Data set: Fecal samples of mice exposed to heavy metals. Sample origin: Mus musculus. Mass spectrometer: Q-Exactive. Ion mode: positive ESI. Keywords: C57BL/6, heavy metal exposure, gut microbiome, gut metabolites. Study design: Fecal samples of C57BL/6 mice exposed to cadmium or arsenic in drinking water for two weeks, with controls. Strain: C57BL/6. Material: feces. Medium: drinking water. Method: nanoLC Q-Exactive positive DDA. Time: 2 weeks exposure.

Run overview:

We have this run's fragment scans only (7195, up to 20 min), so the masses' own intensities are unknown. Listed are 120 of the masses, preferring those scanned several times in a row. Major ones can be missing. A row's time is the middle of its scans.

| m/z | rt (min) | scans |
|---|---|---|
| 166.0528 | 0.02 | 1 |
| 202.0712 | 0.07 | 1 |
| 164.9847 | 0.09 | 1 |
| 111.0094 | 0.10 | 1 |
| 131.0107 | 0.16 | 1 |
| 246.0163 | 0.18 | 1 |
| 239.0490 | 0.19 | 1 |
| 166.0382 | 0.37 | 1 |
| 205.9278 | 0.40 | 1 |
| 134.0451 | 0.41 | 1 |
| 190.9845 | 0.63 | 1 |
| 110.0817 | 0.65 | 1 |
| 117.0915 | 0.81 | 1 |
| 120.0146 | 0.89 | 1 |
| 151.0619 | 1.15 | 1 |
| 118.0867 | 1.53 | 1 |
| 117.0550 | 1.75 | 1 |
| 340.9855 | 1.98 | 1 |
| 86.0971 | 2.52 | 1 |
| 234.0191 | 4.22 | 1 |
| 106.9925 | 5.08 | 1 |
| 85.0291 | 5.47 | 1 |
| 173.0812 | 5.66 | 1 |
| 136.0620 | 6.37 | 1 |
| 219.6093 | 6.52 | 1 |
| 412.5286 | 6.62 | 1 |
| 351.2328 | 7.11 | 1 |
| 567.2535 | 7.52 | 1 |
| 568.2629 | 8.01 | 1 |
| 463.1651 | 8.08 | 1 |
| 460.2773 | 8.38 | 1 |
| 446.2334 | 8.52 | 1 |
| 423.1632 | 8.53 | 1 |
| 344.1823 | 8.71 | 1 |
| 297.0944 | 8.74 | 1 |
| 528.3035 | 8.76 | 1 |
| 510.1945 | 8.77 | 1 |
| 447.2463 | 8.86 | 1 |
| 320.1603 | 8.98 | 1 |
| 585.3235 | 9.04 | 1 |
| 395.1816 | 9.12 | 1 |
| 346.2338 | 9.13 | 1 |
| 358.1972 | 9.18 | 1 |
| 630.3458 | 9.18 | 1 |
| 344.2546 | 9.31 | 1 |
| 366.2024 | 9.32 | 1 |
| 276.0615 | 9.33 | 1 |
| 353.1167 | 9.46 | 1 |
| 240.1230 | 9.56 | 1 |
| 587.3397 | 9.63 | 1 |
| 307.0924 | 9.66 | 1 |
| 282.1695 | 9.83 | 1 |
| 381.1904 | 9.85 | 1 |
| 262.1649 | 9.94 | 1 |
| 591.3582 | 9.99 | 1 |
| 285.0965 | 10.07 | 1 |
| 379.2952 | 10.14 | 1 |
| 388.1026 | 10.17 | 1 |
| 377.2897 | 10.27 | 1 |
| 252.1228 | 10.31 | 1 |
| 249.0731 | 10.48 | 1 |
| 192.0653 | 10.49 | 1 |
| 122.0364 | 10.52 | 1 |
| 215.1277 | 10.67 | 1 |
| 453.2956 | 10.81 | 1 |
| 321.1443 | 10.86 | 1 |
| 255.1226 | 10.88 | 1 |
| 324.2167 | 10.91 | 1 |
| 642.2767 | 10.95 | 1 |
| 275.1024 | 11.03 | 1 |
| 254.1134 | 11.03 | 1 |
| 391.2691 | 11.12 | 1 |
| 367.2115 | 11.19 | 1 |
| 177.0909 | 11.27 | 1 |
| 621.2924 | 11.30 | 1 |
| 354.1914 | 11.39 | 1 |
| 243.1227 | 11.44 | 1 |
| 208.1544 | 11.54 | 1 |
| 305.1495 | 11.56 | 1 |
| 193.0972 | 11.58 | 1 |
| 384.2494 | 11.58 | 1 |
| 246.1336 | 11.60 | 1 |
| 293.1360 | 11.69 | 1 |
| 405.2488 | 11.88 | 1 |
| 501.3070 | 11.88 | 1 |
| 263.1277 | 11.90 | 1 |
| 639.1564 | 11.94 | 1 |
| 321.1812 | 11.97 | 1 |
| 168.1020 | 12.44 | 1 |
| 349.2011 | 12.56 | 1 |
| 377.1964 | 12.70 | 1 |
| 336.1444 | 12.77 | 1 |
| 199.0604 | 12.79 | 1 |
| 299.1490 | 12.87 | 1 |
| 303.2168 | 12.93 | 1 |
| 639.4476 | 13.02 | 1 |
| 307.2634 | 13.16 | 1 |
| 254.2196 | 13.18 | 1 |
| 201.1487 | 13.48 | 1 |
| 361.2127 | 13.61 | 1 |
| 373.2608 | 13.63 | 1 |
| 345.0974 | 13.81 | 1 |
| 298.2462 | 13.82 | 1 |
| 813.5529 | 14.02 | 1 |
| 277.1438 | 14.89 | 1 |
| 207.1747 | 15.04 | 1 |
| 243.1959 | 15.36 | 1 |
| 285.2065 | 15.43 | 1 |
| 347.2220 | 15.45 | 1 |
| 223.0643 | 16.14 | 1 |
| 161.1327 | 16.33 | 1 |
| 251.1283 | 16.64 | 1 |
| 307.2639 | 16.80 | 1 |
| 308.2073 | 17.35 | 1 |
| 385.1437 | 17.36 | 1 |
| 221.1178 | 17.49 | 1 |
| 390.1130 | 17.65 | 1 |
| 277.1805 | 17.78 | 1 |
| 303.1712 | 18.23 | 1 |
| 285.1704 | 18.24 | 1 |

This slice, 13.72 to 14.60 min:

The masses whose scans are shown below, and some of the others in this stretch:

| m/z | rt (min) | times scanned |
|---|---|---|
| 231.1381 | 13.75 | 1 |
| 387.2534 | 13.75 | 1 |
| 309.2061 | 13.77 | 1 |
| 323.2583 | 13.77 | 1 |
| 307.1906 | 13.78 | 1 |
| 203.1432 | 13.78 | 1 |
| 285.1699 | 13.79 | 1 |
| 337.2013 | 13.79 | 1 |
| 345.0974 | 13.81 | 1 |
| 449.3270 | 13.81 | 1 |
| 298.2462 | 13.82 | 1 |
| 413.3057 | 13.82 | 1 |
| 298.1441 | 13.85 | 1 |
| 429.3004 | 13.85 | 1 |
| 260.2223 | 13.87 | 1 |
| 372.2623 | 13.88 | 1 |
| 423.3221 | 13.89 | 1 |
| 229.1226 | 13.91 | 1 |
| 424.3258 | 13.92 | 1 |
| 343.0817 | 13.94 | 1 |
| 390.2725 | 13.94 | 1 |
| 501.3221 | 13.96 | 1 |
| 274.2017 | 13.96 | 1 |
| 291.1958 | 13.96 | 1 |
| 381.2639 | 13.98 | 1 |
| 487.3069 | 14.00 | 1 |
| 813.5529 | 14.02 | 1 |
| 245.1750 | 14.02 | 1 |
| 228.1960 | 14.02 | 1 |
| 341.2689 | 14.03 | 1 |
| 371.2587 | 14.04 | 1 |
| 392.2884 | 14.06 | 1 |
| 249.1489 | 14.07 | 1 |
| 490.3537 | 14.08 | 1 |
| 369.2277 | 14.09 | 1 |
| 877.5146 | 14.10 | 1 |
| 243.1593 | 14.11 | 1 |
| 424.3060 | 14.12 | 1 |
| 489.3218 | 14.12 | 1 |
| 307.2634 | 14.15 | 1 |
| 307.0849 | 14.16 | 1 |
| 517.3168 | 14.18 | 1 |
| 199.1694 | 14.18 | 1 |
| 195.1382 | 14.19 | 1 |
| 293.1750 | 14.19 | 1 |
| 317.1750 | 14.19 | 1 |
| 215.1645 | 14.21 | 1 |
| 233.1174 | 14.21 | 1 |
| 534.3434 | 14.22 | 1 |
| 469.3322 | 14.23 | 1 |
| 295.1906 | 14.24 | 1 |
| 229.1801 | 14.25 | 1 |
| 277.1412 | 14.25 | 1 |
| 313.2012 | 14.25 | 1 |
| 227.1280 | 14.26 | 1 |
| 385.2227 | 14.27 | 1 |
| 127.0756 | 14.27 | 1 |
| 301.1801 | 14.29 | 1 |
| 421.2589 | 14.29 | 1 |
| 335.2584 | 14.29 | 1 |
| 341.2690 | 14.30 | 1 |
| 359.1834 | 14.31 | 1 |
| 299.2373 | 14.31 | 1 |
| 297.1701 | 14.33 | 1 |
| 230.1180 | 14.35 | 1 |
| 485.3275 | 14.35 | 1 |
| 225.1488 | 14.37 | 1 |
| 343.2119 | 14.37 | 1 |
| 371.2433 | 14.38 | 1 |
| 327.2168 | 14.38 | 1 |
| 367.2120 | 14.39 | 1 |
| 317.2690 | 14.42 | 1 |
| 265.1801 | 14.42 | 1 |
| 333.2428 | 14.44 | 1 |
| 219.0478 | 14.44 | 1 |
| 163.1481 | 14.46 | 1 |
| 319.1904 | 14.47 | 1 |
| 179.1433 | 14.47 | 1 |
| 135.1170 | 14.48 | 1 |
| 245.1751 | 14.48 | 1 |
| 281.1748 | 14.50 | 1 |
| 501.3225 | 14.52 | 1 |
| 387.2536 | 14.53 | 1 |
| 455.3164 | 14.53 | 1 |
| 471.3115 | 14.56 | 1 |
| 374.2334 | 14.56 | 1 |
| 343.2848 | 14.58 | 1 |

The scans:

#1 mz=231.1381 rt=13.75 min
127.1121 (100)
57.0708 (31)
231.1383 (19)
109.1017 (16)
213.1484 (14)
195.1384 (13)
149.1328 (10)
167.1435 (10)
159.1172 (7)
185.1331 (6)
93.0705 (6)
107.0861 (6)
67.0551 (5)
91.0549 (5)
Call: Ion formula C15H19O2+; adduct and structure open. Confidence 1.00.
Assigned peaks: 231.1383 precursor; 185.1331 C14H17+ loss of CH2O2; 159.1172 C12H15+ loss of C3H4O2; 149.1328 C11H17+ loss of C4H2O2; 127.1121 C8H15O+ loss of C7H4O; 109.1017 C8H13+ loss of C7H6O2; 107.0861 C8H11+ loss of C7H8O2; 93.0705 C7H9+ loss of C8H10O2; 91.0549 C7H7+ loss of C8H12O2; 67.0551 C5H7+ loss of C10H12O2; 57.0708 C4H9+ loss of C11H10O2

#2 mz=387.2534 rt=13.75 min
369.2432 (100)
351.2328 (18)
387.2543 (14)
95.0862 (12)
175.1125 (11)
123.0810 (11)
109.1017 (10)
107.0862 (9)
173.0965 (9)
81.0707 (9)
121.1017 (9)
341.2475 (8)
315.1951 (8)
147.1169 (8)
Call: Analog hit: Muricholic acid | CC(CCC(=O)O)C1CCC2C3C(O)C(O)C4CC(O)CCC4(C)C3CCC12C | [M+H-2H2O]+ | delta +13.9793 | +O -H2. 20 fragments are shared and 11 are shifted. That gives C24H35O4+. The formula is firmer than the structure.
Assigned peaks: 387.2543 precursor; 369.2432 C24H33O3+ loss of H2O; 351.2328 C24H31O2+ loss of 2 H2O; 175.1125 C12H15O+; 173.0965 C12H13O+; 147.1169 C11H15+; 123.0810 C8H11O+; 121.1017 C9H13+; 109.1017 C8H13+; 107.0862 C8H11+; 95.0862 C7H11+; 81.0707 C6H9+

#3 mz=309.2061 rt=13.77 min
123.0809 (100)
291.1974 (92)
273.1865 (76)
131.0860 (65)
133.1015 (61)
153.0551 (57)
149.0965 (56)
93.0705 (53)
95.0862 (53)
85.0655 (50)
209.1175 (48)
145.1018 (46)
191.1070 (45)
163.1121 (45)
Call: Ion formula C18H29O4+; adduct and structure open. Confidence 0.99.
Assigned peaks: 291.1974 C18H27O3+ loss of H2O; 273.1865 C18H25O2+ loss of 2 H2O; 209.1175 C12H17O3+ loss of C6H12O; 191.1070 C12H15O2+ loss of C6H14O2; 163.1121 C11H15O+ loss of C7H14O3; 153.0551 C8H9O3+ loss of C10H20O; 149.0965 C10H13O+ loss of C8H16O3; 145.1018 C11H13+ loss of C7H16O4; 133.1015 C10H13+ loss of C8H16O4; 131.0860 C10H11+ loss of C8H18O4; 123.0809 C8H11O+ loss of C10H18O3; 95.0862 C7H11+; 93.0705 C7H9+; 85.0655 C5H9O+

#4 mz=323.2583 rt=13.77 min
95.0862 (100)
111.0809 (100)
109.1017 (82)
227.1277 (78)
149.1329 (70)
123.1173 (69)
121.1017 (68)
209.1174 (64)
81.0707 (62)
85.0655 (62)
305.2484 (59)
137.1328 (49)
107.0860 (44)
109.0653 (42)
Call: Ion formula C20H35O3+; adduct and structure open. Confidence 1.00.
Assigned peaks: 305.2484 C20H33O2+ loss of H2O; 209.1174 C12H17O3+ loss of C8H18; 149.1329 C11H17+ loss of C9H18O3; 137.1328 C10H17+ loss of C10H18O3; 123.1173 C9H15+; 121.1017 C9H13+; 111.0809 C7H11O+; 109.1017 C8H13+; 109.0653 C7H9O+; 107.0860 C8H11+; 95.0862 C7H11+; 85.0655 C5H9O+; 81.0707 C6H9+

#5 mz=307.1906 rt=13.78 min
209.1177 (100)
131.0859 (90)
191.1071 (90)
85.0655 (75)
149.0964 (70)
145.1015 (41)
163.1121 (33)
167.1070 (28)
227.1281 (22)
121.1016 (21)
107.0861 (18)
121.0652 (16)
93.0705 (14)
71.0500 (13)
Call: Ion formula C18H27O4+; adduct and structure open. Confidence 0.95.
Assigned peaks: 227.1281 C12H19O4+ loss of C6H8; 209.1177 C12H17O3+ loss of C6H10O; 191.1071 C12H15O2+ loss of C6H12O2; 167.1070 C10H15O2+ loss of C8H12O2; 163.1121 C11H15O+ loss of C7H12O3; 149.0964 C10H13O+ loss of C8H14O3; 145.1015 C11H13+ loss of C7H14O4; 131.0859 C10H11+ loss of C8H16O4; 121.1016 C9H13+ loss of C9H14O4; 121.0652 C8H9O+ loss of C10H18O3; 107.0861 C8H11+; 93.0705 C7H9+; 85.0655 C5H9O+; 71.0500 C4H7O+

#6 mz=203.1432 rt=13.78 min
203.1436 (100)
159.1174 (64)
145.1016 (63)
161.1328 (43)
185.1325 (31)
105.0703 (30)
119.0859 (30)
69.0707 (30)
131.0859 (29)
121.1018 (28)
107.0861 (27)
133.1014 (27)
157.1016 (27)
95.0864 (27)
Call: Ion formula C14H19O+; adduct and structure open. Confidence 1.00.
Assigned peaks: 203.1436 precursor; 185.1325 C14H17+ loss of H2O; 161.1328 C12H17+ loss of C2H2O; 159.1174 C12H15+ loss of C2H4O; 157.1016 C12H13+ loss of C2H6O; 145.1016 C11H13+ loss of C3H6O; 133.1014 C10H13+ loss of C4H6O; 131.0859 C10H11+ loss of C4H8O; 121.1018 C9H13+ loss of C5H6O; 119.0859 C9H11+ loss of C5H8O; 107.0861 C8H11+ loss of C6H8O; 105.0703 C8H9+ loss of C6H10O; 95.0864 C7H11+ loss of C7H8O; 69.0707 C5H9+ loss of C9H10O

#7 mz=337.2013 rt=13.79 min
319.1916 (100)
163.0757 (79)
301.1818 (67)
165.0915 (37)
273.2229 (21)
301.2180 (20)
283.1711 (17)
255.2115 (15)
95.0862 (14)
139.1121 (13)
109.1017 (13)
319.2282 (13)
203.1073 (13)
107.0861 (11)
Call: Ion formula C19H29O5+; adduct and structure open. Confidence 1.00.
Assigned peaks: 319.1916 C19H27O4+ loss of H2O; 301.1818 C19H25O3+ loss of 2 H2O; 283.1711 C19H23O2+ loss of 3 H2O; 203.1073 C13H15O2+ loss of C6H14O3; 165.0915 C10H13O2+ loss of C9H16O3; 163.0757 C10H11O2+ loss of C9H18O3; 139.1121 C9H15O+ loss of C10H14O4; 109.1017 C8H13+; 107.0861 C8H11+; 95.0862 C7H11+

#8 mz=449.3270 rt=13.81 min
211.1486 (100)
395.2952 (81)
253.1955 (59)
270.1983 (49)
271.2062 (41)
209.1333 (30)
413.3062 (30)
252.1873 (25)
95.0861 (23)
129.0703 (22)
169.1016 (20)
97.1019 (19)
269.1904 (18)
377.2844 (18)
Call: Ion formula C27H45O5+; adduct and structure open. Confidence 1.00. Likely class: Steroids and steroid derivatives.
Ranked candidates: CC(CCCC(C)C1C(O)CC2C3C(O)CC4CC(O)CCC4(C)C3CC(O)C21C)C(=O)O as [M+H-H2O]+ 0.15; 7beta,12alpha-Dihydroxy-3-oxo-5beta-cholestan-26-oic acid, CC(CCCC(C)C1CCC2C3C(O)CC4CC(=O)CCC4(C)C3CC(O)C12C)C(=O)O as [M+H]+ 0.07; none of these 0.78
Assigned peaks: 413.3062 C27H41O3+ loss of 2 H2O; 395.2952 C27H39O2+ loss of 3 H2O; 377.2844 C27H37O+; 271.2062 C19H27O+ loss of C8H18O4; 270.1983 C19H26O+•; 211.1486 C16H19+; 209.1333 C16H17+; 169.1016 C13H13+; 129.0703 C10H9+; 97.1019 C7H13+; 95.0861 C7H11+

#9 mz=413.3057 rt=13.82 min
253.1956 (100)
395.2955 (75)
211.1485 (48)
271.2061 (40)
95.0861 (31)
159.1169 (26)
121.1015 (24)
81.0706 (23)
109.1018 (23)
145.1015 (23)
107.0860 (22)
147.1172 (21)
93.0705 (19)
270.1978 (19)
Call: Ion formula C27H41O3+; adduct and structure open. Confidence 1.00. Likely class: Steroids and steroid derivatives. Possibly formed in the source.
Assigned peaks: 395.2955 C27H39O2+ loss of H2O; 271.2061 C19H27O+ loss of C8H14O2; 270.1978 C19H26O+•; 253.1956 C19H25+ loss of C8H16O3; 211.1485 C16H19+; 159.1169 C12H15+; 147.1172 C11H15+; 145.1015 C11H13+; 121.1015 C9H13+; 109.1018 C8H13+; 107.0860 C8H11+; 95.0861 C7H11+; 93.0705 C7H9+; 81.0706 C6H9+

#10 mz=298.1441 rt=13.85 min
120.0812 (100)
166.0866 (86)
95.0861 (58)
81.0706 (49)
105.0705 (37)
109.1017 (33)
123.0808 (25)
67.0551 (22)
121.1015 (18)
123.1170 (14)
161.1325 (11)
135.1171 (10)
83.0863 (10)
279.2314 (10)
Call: Likely formula C18H19NO3 ([M+H]+, ion C18H20NO3+). Confidence 0.99. Likely class: Carboxylic acids and derivatives.
Assigned peaks: 166.0866 C9H12NO2+ loss of C9H8O; 161.1325 C12H17+ loss of C6H3NO3; 135.1171 C10H15+ loss of C8H5NO3; 123.1170 C9H15+ loss of C9H5NO3; 123.0808 C8H11O+ loss of C10H9NO2; 121.1015 C9H13+ loss of C9H7NO3; 120.0812 C8H10N+ loss of C10H10O3; 109.1017 C8H13+ loss of C10H7NO3; 105.0705 C8H9+ loss of C10H11NO3; 95.0861 C7H11+; 83.0863 C6H11+; 81.0706 C6H9+; 67.0551 C5H7+

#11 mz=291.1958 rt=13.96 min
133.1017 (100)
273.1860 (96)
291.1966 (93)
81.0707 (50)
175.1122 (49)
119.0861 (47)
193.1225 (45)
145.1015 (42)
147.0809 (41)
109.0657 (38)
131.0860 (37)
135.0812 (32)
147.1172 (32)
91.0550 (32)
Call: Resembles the [M+H-H2O]+ spectrum of FA 18:4;O (m/z 275.2006); the precursor differs by +O. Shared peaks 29, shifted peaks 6. Ion formula C18H27O3+. Treat the relationship as a lead only.
Assigned peaks: 291.1966 precursor; 273.1860 C18H25O2+ loss of H2O; 175.1122 C12H15O+ loss of C6H12O2; 147.1172 C11H15+ loss of C7H12O3; 147.0809 C10H11O+ loss of C8H16O2; 145.1015 C11H13+ loss of C7H14O3; 135.0812 C9H11O+ loss of C9H16O2; 133.1017 C10H13+ loss of C8H14O3; 131.0860 C10H11+ loss of C8H16O3; 119.0861 C9H11+ loss of C9H16O3; 109.0657 C7H9O+ loss of C11H18O2; 91.0550 C7H7+; 81.0707 C6H9+

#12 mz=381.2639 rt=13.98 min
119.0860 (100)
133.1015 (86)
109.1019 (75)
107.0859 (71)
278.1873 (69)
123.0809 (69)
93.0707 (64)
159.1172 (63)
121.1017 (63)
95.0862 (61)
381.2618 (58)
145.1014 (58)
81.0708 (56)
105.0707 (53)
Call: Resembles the [M+H]+ spectrum of Sterebin A (CC(=O)C=CC1C(C)(O)C(O)C(O)C2C(C)(C)CCCC21C, m/z 311.2217); the precursor differs by +C4H6O. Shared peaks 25, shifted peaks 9. Ion C22H37O5+, neutral C22H36O5. The link is tentative.
Assigned peaks: 381.2618 precursor; 159.1172 C12H15+; 145.1014 C11H13+; 133.1015 C10H13+; 123.0809 C8H11O+; 121.1017 C9H13+; 119.0860 C9H11+; 109.1019 C8H13+; 107.0859 C8H11+; 105.0707 C8H9+; 95.0862 C7H11+; 93.0707 C7H9+; 81.0708 C6H9+

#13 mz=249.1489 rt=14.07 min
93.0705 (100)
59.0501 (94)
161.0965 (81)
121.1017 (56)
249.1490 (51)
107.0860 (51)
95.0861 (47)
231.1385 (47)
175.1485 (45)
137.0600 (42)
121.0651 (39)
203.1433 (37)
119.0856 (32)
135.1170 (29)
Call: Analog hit: 7alpha-Hydroxydehydrocostus lactone | C=C1CCC2(O)C(=C)C(=O)OC2C2C(=C)CCC12 | [M+H]+ | delta +2.0157 | +H2. (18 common, 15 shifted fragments) Ion C15H21O3+, neutral C15H20O3. Treat the relationship as a lead only.
Assigned peaks: 249.1490 precursor; 231.1385 C15H19O2+ loss of H2O; 203.1433 C14H19O+ loss of CH2O2; 175.1485 C13H19+ loss of C2H2O3; 161.0965 C11H13O+ loss of C4H8O2; 135.1170 C10H15+ loss of C5H6O3; 121.1017 C9H13+ loss of C6H8O3; 121.0651 C8H9O+ loss of C7H12O2; 119.0856 C9H11+ loss of C6H10O3; 107.0860 C8H11+ loss of C7H10O3; 95.0861 C7H11+ loss of C8H10O3; 93.0705 C7H9+ loss of C8H12O3

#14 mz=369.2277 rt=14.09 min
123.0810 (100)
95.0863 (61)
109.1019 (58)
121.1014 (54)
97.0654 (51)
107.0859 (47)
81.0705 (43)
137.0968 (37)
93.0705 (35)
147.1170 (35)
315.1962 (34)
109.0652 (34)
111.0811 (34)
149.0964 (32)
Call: Ion formula C20H33O6+; adduct and structure open. Confidence 0.90.
Assigned peaks: 315.1962 C20H27O3+ loss of 3 H2O; 149.0964 C10H13O+; 147.1170 C11H15+; 137.0968 C9H13O+; 123.0810 C8H11O+; 121.1014 C9H13+; 111.0811 C7H11O+; 109.1019 C8H13+; 109.0652 C7H9O+; 107.0859 C8H11+; 97.0654 C6H9O+; 95.0863 C7H11+; 93.0705 C7H9+; 81.0705 C6H9+

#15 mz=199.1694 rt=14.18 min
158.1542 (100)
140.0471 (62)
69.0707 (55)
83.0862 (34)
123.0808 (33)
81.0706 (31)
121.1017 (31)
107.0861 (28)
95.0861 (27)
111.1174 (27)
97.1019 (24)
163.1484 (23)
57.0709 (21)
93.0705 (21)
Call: Likely formula C12H22O2 ([M+H]+, ion C12H23O2+). Confidence 0.99.
Ranked candidates for C12H22O2 [M+H]+: 5-Dodecanolide, CCCCCCCC1CCCC(=O)O1 0.20; 2E-Decenyl acetate, CCCCCCCC=CCOC(C)=O 0.07; Allyl nonanoate, C=CCOC(=O)CCCCCCCC 0.05; none of these 0.68
Assigned peaks: 163.1484 C12H19+ loss of 2 H2O; 121.1017 C9H13+; 111.1174 C8H15+ loss of C4H8O2; 107.0861 C8H11+; 97.1019 C7H13+ loss of C5H10O2; 95.0861 C7H11+ loss of C5H12O2; 93.0705 C7H9+; 83.0862 C6H11+ loss of C6H12O2; 81.0706 C6H9+ loss of C6H14O2; 69.0707 C5H9+ loss of C7H14O2; 57.0709 C4H9+ loss of C8H14O2

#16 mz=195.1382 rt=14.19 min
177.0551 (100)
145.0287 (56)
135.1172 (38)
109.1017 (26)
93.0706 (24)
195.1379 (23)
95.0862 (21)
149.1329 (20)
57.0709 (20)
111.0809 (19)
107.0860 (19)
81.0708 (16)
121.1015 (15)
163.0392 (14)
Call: Ion formula C12H19O2+; adduct and structure open. Confidence 1.00.
Assigned peaks: 195.1379 precursor; 149.1329 C11H17+ loss of CH2O2; 135.1172 C10H15+ loss of C2H4O2; 121.1015 C9H13+ loss of C3H6O2; 111.0809 C7H11O+ loss of C5H8O; 109.1017 C8H13+ loss of C4H6O2; 107.0860 C8H11+ loss of C4H8O2; 95.0862 C7H11+ loss of C5H8O2; 93.0706 C7H9+ loss of C5H10O2; 81.0708 C6H9+ loss of C6H10O2; 57.0709 C4H9+ loss of C8H10O2

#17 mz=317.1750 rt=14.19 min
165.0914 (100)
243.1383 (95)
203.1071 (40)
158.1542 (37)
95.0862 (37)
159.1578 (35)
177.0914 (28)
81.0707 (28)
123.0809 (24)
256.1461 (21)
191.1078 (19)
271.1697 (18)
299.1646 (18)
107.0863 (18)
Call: Neutral losses: H2O to 299.1646, CH2O2 to 271.1697. Fragments with one fitting formula: 107.0863 C8H11+, 95.0862 C7H11+, 81.0707 C6H9+.

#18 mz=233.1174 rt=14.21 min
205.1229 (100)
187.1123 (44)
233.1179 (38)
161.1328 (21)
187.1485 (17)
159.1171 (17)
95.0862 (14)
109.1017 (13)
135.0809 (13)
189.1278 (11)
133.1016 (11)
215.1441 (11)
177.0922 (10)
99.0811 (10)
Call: Ion formula C14H17O3+; adduct and structure open. Confidence 1.00.
Assigned peaks: 233.1179 precursor; 205.1229 C13H17O2+ loss of CO; 189.1278 C13H17O+ loss of CO2; 187.1123 C13H15O+ loss of CH2O2; 177.0922 C11H13O2+ loss of C3H4O; 161.1328 C12H17+ loss of C2O3; 159.1171 C12H15+ loss of C2H2O3; 135.0809 C9H11O+ loss of C5H6O2; 133.1016 C10H13+ loss of C4H4O3; 109.1017 C8H13+ loss of C6H4O3; 99.0811 C6H11O+ loss of C8H6O2; 95.0862 C7H11+ loss of C7H6O3

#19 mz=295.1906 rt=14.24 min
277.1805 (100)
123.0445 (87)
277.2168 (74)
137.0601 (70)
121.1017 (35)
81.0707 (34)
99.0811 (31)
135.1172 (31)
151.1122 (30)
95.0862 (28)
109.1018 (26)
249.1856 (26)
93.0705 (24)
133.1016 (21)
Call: Likely formula C17H26O4 ([M+H]+, ion C17H27O4+). Confidence 0.87.
Ranked candidates for C17H26O4 [M+H]+: O=C(O)CCCCCCCCCCc1cc(O)cc(O)c1 (in silico) 0.17; 11-(3,4-dihydroxyphenyl)undecanoic acid, O=C(O)CCCCCCCCCCc1ccc(O)c(O)c1 0.08; none of these 0.75
Assigned peaks: 277.1805 C17H25O3+ loss of H2O; 249.1856 C16H25O2+ loss of CH2O2; 151.1122 C10H15O+ loss of C7H12O3; 137.0601 C8H9O2+ loss of C9H18O2; 135.1172 C10H15+ loss of C7H12O4; 133.1016 C10H13+ loss of C7H14O4; 123.0445 C7H7O2+ loss of C10H20O2; 121.1017 C9H13+ loss of C8H14O4; 109.1018 C8H13+ loss of C9H14O4; 99.0811 C6H11O+ loss of C11H16O3; 95.0862 C7H11+; 93.0705 C7H9+; 81.0707 C6H9+

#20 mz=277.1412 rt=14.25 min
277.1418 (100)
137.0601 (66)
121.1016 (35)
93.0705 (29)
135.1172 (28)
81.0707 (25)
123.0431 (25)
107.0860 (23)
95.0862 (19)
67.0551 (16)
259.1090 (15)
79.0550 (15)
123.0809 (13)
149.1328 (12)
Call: Ion formula probably C14H22NaO4+. This scan alone may not settle the call. Confidence 0.72.
Assigned peaks: 277.1418 precursor; 149.1328 C11H17+ loss of C3H5NaO4; 137.0601 C8H9O2+ loss of C6H13NaO2; 135.1172 C10H15+ loss of C4H7NaO4; 123.0809 C8H11O+ loss of C6H11NaO3; 123.0431 C5H8NaO2+ loss of C9H14O2; 121.1016 C9H13+ loss of C5H9NaO4; 107.0860 C8H11+ loss of C6H11NaO4; 95.0862 C7H11+ loss of C7H11NaO4; 93.0705 C7H9+ loss of C7H13NaO4; 81.0707 C6H9+ loss of C8H13NaO4; 79.0550 C6H7+ loss of C8H15NaO4; 67.0551 C5H7+

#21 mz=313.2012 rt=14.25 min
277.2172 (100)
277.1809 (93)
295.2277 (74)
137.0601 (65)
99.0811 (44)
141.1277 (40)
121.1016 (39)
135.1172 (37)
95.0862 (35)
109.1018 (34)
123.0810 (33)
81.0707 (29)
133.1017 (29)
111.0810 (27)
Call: Likely formula C17H28O5 ([M+H]+, ion C17H29O5+). Confidence 0.77.
Assigned peaks: 277.1809 C17H25O3+ loss of 2 H2O; 141.1277 C9H17O+ loss of C8H12O4; 137.0601 C8H9O2+ loss of C9H20O3; 135.1172 C10H15+ loss of C7H14O5; 133.1017 C10H13+ loss of C7H16O5; 123.0810 C8H11O+ loss of C9H18O4; 121.1016 C9H13+ loss of C8H16O5; 111.0810 C7H11O+; 109.1018 C8H13+; 99.0811 C6H11O+; 95.0862 C7H11+; 81.0707 C6H9+

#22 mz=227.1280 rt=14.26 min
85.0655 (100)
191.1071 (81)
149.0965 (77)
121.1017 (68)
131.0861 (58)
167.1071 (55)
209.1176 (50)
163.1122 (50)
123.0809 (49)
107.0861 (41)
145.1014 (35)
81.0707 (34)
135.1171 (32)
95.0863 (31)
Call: [M+H]+ of C12H18O4; probably 12-hydroxyjasmonic acid, O=C(O)CC1CCC(=O)C1CC=CCCO or a near isomer. Confidence 0.79.
Ranked candidates for C12H18O4 [M+H]+: 12-hydroxyjasmonic acid, O=C(O)CC1CCC(=O)C1CC=CCCO 0.42; 5-[2-(5-acetyloxolan-2-yl)ethyl]oxolan-2-one, CC(=O)C1CCC(CCC2CCC(=O)O2)O1 0.03; none of these 0.55
Assigned peaks: 209.1176 C12H17O3+ loss of H2O; 191.1071 C12H15O2+ loss of 2 H2O; 167.1071 C10H15O2+ loss of C2H4O2; 163.1122 C11H15O+ loss of CH2O2 + H2O; 149.0965 C10H13O+ loss of C2H6O3; 145.1014 C11H13+; 135.1171 C10H15+ loss of C2H4O4; 131.0861 C10H11+; 123.0809 C8H11O+ loss of C4H8O3; 121.1017 C9H13+ loss of C3H6O4; 107.0861 C8H11+ loss of C4H8O4; 95.0863 C7H11+ loss of C5H8O4; 85.0655 C5H9O+ loss of C7H10O3; 81.0707 C6H9+ loss of C6H10O4

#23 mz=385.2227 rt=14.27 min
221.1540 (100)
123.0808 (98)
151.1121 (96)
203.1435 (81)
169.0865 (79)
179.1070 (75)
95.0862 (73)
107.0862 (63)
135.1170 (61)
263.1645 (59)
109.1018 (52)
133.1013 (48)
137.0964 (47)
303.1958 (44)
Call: Likely formula C20H32O7 ([M+H]+, ion C20H33O7+). Confidence 0.79.
Assigned peaks: 303.1958 C19H27O3+; 263.1645 C16H23O3+ loss of C4H10O4; 221.1540 C14H21O2+ loss of C6H12O5; 203.1435 C14H19O+ loss of C6H14O6; 179.1070 C11H15O2+; 169.0865 C9H13O3+; 151.1121 C10H15O+; 137.0964 C9H13O+; 135.1170 C10H15+; 133.1013 C10H13+; 123.0808 C8H11O+; 109.1018 C8H13+; 107.0862 C8H11+; 95.0862 C7H11+

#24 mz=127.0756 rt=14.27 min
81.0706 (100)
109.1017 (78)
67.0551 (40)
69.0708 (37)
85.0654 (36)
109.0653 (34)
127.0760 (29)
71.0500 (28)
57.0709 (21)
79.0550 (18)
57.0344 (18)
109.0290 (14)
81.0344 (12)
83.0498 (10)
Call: Likely formula C7H10O2 ([M+H]+, ion C7H11O2+). Confidence 0.88.
Assigned peaks: 127.0760 precursor; 109.0653 C7H9O+ loss of H2O; 85.0654 C5H9O+ loss of C2H2O; 83.0498 C5H7O+ loss of C2H4O; 81.0706 C6H9+ loss of CH2O2; 81.0344 C5H5O+ loss of C2H6O; 79.0550 C6H7+ loss of CH4O2; 71.0500 C4H7O+ loss of C3H4O; 69.0708 C5H9+ loss of C2H2O2; 67.0551 C5H7+ loss of C2H4O2; 57.0709 C4H9+ loss of C3H2O2; 57.0344 C3H5O+ loss of C4H6O

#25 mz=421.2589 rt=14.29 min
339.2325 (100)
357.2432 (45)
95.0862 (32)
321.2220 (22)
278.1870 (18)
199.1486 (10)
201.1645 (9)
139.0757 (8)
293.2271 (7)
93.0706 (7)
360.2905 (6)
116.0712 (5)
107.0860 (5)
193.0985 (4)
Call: Likely formula C24H36O6 ([M+H]+, ion C24H37O6+). Confidence 0.87. Likely class: Steroids and steroid derivatives.
Assigned peaks: 357.2432 C23H33O3+ loss of CH2O2 + H2O; 339.2325 C23H31O2+; 321.2220 C23H29O+; 293.2271 C22H29+; 201.1645 C15H21+; 199.1486 C15H19+; 139.0757 C8H11O2+; 107.0860 C8H11+; 95.0862 C7H11+; 93.0706 C7H9+

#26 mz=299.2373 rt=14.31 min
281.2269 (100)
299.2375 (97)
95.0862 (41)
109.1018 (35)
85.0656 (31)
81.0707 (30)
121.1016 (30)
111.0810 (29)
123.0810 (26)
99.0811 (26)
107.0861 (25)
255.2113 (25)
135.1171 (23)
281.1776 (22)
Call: [M+H-H2O]+ of C21H32O2; best candidate, uncertain: 5beta-pregnan-3,20-dione, CC(=O)C1CCC2C3CCC4CC(=O)CCC4(C)C3CCC12C. Confidence 0.53.
Ranked candidates for C21H32O2 [M+H-H2O]+: 5beta-pregnan-3,20-dione, CC(=O)C1CCC2C3CCC4CC(=O)CCC4(C)C3CCC12C 0.53; CC(=O)C1CCC2C3CCC4CCCCC4(C)C3CC(=O)C12C 0.04; CC(=O)OC1CCC2(C)C(CCC3C4CC=CC4(C)CCC32)C1 0.03; none of these 0.40
Assigned peaks: 299.2375 precursor; 281.2269 C21H29+ loss of H2O; 255.2113 C19H27+ loss of C2H4O; 135.1171 C10H15+ loss of C11H16O; 123.0810 C8H11O+ loss of C13H20; 121.1016 C9H13+ loss of C12H18O; 111.0810 C7H11O+ loss of C14H20; 109.1018 C8H13+ loss of C13H18O; 107.0861 C8H11+ loss of C13H20O; 99.0811 C6H11O+; 95.0862 C7H11+; 85.0656 C5H9O+; 81.0707 C6H9+

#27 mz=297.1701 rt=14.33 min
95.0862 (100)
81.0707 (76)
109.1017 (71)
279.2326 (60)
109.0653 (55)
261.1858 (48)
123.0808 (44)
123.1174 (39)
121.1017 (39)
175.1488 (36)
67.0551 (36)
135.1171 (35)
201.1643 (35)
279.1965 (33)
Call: Ion formula C16H25O5+; adduct and structure open. This scan alone may not settle the call. Confidence 0.95.
Assigned peaks: 201.1643 C15H21+ loss of CH4O5; 175.1488 C13H19+ loss of C3H6O5; 135.1171 C10H15+ loss of C6H10O5; 123.1174 C9H15+ loss of C7H10O5; 123.0808 C8H11O+ loss of C8H14O4; 121.1017 C9H13+ loss of C7H12O5; 109.1017 C8H13+ loss of C8H12O5; 109.0653 C7H9O+ loss of C9H16O4; 95.0862 C7H11+; 81.0707 C6H9+; 67.0551 C5H7+

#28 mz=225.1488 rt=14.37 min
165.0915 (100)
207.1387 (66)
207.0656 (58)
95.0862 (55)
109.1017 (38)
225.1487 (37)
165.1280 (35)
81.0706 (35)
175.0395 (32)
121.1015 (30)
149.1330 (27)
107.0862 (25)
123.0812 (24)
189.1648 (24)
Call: Likely formula C13H20O3 ([M+H]+, ion C13H21O3+). Confidence 0.79.
Assigned peaks: 225.1487 precursor; 207.1387 C13H19O2+ loss of H2O; 165.1280 C11H17O+ loss of C2H4O2; 165.0915 C10H13O2+ loss of C3H8O; 149.1330 C11H17+ loss of C2H4O3; 123.0812 C8H11O+ loss of C5H10O2; 121.1015 C9H13+ loss of C4H8O3; 109.1017 C8H13+ loss of C5H8O3; 107.0862 C8H11+ loss of C5H10O3; 95.0862 C7H11+ loss of C6H10O3; 81.0706 C6H9+ loss of C7H12O3

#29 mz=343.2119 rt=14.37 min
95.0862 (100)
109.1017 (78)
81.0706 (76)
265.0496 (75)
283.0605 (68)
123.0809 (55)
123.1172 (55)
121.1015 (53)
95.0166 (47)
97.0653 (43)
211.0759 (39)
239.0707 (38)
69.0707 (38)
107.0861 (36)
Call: Fragments with one fitting formula: 123.1172 C9H15+, 121.1015 C9H13+, 109.1017 C8H13+, 107.0861 C8H11+, 95.0862 C7H11+, 81.0706 C6H9+, 69.0707 C5H9+.

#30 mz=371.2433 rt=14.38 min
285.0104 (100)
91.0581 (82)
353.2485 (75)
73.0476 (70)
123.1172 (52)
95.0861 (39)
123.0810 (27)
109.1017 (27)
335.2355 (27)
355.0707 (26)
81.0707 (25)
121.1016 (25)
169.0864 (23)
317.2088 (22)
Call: Ion formula C20H35O6+; adduct and structure open. This ion alone may not settle the call. Confidence 0.92.
Assigned peaks: 169.0864 C9H13O3+; 123.1172 C9H15+; 123.0810 C8H11O+; 121.1016 C9H13+; 109.1017 C8H13+; 95.0861 C7H11+; 81.0707 C6H9+

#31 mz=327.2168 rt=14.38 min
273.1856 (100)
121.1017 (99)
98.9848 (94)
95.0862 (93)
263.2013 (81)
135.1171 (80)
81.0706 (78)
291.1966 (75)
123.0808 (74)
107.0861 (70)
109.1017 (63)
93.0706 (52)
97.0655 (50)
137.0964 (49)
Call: Ion formula probably C18H31O5+. Confidence 0.63.
Assigned peaks: 291.1966 C18H27O3+ loss of 2 H2O; 273.1856 C18H25O2+ loss of 3 H2O; 263.2013 C17H27O2+ loss of CH2O2 + H2O; 137.0964 C9H13O+ loss of C9H18O4; 135.1171 C10H15+ loss of C8H16O5; 123.0808 C8H11O+; 121.1017 C9H13+; 109.1017 C8H13+; 107.0861 C8H11+; 97.0655 C6H9O+; 95.0862 C7H11+; 93.0706 C7H9+; 81.0706 C6H9+

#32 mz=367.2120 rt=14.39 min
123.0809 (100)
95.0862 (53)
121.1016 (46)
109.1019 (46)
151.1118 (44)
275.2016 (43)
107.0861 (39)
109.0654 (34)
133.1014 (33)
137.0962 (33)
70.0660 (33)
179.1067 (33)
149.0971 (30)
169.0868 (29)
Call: Fragments with one fitting formula: 149.0971 C10H13O+, 133.1014 C10H13+, 121.1016 C9H13+, 109.1019 C8H13+, 107.0861 C8H11+, 95.0862 C7H11+, 70.0660 C4H8N+.

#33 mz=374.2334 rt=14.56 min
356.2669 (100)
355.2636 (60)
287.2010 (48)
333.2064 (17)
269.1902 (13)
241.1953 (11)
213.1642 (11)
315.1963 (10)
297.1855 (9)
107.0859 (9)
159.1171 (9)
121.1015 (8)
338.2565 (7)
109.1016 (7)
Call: Ion formula probably C22H32NO4+. Some main peaks are unassigned, so the spectrum may be mixed.

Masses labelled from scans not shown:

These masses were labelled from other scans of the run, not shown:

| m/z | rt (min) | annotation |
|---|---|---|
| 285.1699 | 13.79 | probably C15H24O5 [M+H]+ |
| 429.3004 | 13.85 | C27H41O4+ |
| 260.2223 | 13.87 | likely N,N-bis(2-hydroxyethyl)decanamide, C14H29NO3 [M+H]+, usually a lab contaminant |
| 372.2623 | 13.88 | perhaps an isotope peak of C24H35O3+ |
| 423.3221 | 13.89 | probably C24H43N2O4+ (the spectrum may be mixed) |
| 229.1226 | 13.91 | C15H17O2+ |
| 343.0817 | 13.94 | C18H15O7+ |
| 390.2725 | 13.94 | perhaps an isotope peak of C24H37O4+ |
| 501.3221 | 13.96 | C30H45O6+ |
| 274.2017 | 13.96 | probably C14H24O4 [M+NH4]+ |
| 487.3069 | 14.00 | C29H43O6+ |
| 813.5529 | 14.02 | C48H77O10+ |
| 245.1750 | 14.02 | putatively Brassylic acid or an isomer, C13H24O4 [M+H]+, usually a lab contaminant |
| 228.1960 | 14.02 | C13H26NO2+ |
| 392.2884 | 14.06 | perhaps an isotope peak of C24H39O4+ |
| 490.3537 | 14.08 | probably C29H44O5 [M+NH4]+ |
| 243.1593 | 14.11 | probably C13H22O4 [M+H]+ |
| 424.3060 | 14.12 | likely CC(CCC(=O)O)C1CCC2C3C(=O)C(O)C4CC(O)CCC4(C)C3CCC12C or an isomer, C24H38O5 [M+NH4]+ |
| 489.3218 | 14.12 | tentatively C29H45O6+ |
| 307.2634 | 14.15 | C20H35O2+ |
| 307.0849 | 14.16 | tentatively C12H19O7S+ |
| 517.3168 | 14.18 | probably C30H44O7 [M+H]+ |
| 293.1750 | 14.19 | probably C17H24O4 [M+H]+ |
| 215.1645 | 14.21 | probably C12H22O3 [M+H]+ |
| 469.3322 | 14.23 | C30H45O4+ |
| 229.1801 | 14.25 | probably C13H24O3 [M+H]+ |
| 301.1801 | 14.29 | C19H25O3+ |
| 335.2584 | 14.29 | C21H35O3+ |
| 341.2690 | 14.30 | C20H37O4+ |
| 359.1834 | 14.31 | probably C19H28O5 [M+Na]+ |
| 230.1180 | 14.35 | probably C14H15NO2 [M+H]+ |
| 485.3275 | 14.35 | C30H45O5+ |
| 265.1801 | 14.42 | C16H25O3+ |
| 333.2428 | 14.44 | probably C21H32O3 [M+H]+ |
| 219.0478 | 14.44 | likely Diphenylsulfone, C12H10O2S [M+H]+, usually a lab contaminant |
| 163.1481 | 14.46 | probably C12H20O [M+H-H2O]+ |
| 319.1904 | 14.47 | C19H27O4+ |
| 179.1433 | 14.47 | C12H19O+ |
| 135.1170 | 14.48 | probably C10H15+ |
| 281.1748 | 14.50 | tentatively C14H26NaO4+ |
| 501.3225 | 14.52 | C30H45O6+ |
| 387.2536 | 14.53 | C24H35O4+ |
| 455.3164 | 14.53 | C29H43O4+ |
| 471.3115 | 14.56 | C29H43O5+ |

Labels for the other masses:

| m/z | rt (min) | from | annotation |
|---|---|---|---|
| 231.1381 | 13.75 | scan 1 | C15H19O2+ |
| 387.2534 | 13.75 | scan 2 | C24H35O4+ |
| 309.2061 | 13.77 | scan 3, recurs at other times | C18H29O4+ (perhaps background, or a peak's tail) |
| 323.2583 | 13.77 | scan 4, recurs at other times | C20H35O3+ (perhaps background, or a peak's tail) |
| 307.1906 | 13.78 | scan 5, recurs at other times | C18H27O4+ (perhaps background, or a peak's tail) |
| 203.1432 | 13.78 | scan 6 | C14H19O+ |
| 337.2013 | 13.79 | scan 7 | C19H29O5+ |
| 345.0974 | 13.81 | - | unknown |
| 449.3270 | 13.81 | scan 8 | C27H45O5+ |
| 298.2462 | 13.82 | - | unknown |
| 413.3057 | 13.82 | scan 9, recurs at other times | C27H41O3+ (perhaps background, or a peak's tail) |
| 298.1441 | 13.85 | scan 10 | probably C18H19NO3 [M+H]+ |
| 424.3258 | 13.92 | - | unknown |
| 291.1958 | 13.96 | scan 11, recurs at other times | C18H27O3+ (perhaps background, or a peak's tail) |
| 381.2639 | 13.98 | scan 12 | probably C22H36O5 [M+H]+ |
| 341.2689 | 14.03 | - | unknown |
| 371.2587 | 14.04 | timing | probably [M+H-2H2O]+ of the molecule that gives 424.3060 (C24H38O5) |
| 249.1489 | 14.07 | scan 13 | probably C15H20O3 [M+H]+ |
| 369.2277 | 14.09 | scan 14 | C20H33O6+ |
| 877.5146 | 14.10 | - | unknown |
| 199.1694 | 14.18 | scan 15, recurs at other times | probably C12H22O2 [M+H]+ (perhaps background, or a peak's tail) |
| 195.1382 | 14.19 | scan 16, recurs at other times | C12H19O2+ (perhaps background, or a peak's tail) |
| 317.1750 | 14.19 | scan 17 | unknown |
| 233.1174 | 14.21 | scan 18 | C14H17O3+ |
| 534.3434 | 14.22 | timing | probably [M+NH4]+ of the molecule that gives 517.3168 (C30H44O7) |
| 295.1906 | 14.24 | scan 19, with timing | probably [M+H-H2O]+ of the molecule that gives 313.2012 (C17H28O5) |
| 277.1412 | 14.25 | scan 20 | tentatively C14H22NaO4+ |
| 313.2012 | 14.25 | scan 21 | probably C17H28O5 [M+H]+ |
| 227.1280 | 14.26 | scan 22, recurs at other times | likely 12-hydroxyjasmonic acid or an isomer, C12H18O4 [M+H]+ (perhaps background, or a peak's tail) |
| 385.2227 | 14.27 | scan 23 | probably C20H32O7 [M+H]+ |
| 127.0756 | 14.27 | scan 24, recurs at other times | probably C7H10O2 [M+H]+ (perhaps background, or a peak's tail) |
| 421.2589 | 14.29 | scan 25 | probably C24H36O6 [M+H]+ |
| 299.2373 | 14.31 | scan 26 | tentatively 5beta-pregnan-3,20-dione, C21H32O2 [M+H-H2O]+ |
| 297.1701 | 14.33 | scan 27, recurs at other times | probably C16H25O5+ (perhaps background, or a peak's tail) |
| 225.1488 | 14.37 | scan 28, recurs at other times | probably C13H20O3 [M+H]+ (perhaps background, or a peak's tail) |
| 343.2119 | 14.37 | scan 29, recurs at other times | unknown (perhaps background, or a peak's tail) |
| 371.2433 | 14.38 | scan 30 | probably C20H35O6+ |
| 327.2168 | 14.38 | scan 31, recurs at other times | tentatively C18H31O5+ (perhaps background, or a peak's tail) |
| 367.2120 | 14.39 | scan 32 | unknown |
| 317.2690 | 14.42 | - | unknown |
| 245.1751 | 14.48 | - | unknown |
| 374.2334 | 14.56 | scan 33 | tentatively C22H32NO4+ (the spectrum may be mixed) |
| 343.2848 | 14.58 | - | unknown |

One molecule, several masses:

- At 14.12 min, 2 masses probably come from one molecule, likely CC(CCC(=O)O)C1CCC2C3C(=O)C(O)C4CC(O)CCC4(C)C3CCC12C or an isomer (C24H38O5): 424.3060 [M+NH4]+ and 371.2587 [M+H-2H2O]+.
- At 14.18 min, 2 masses probably come from one molecule, C30H44O7: 517.3168 [M+H]+ and 534.3434 [M+NH4]+.
- At 14.25 min, 2 masses probably come from one molecule, C17H28O5: 313.2012 [M+H]+ and 295.1906 [M+H-H2O]+.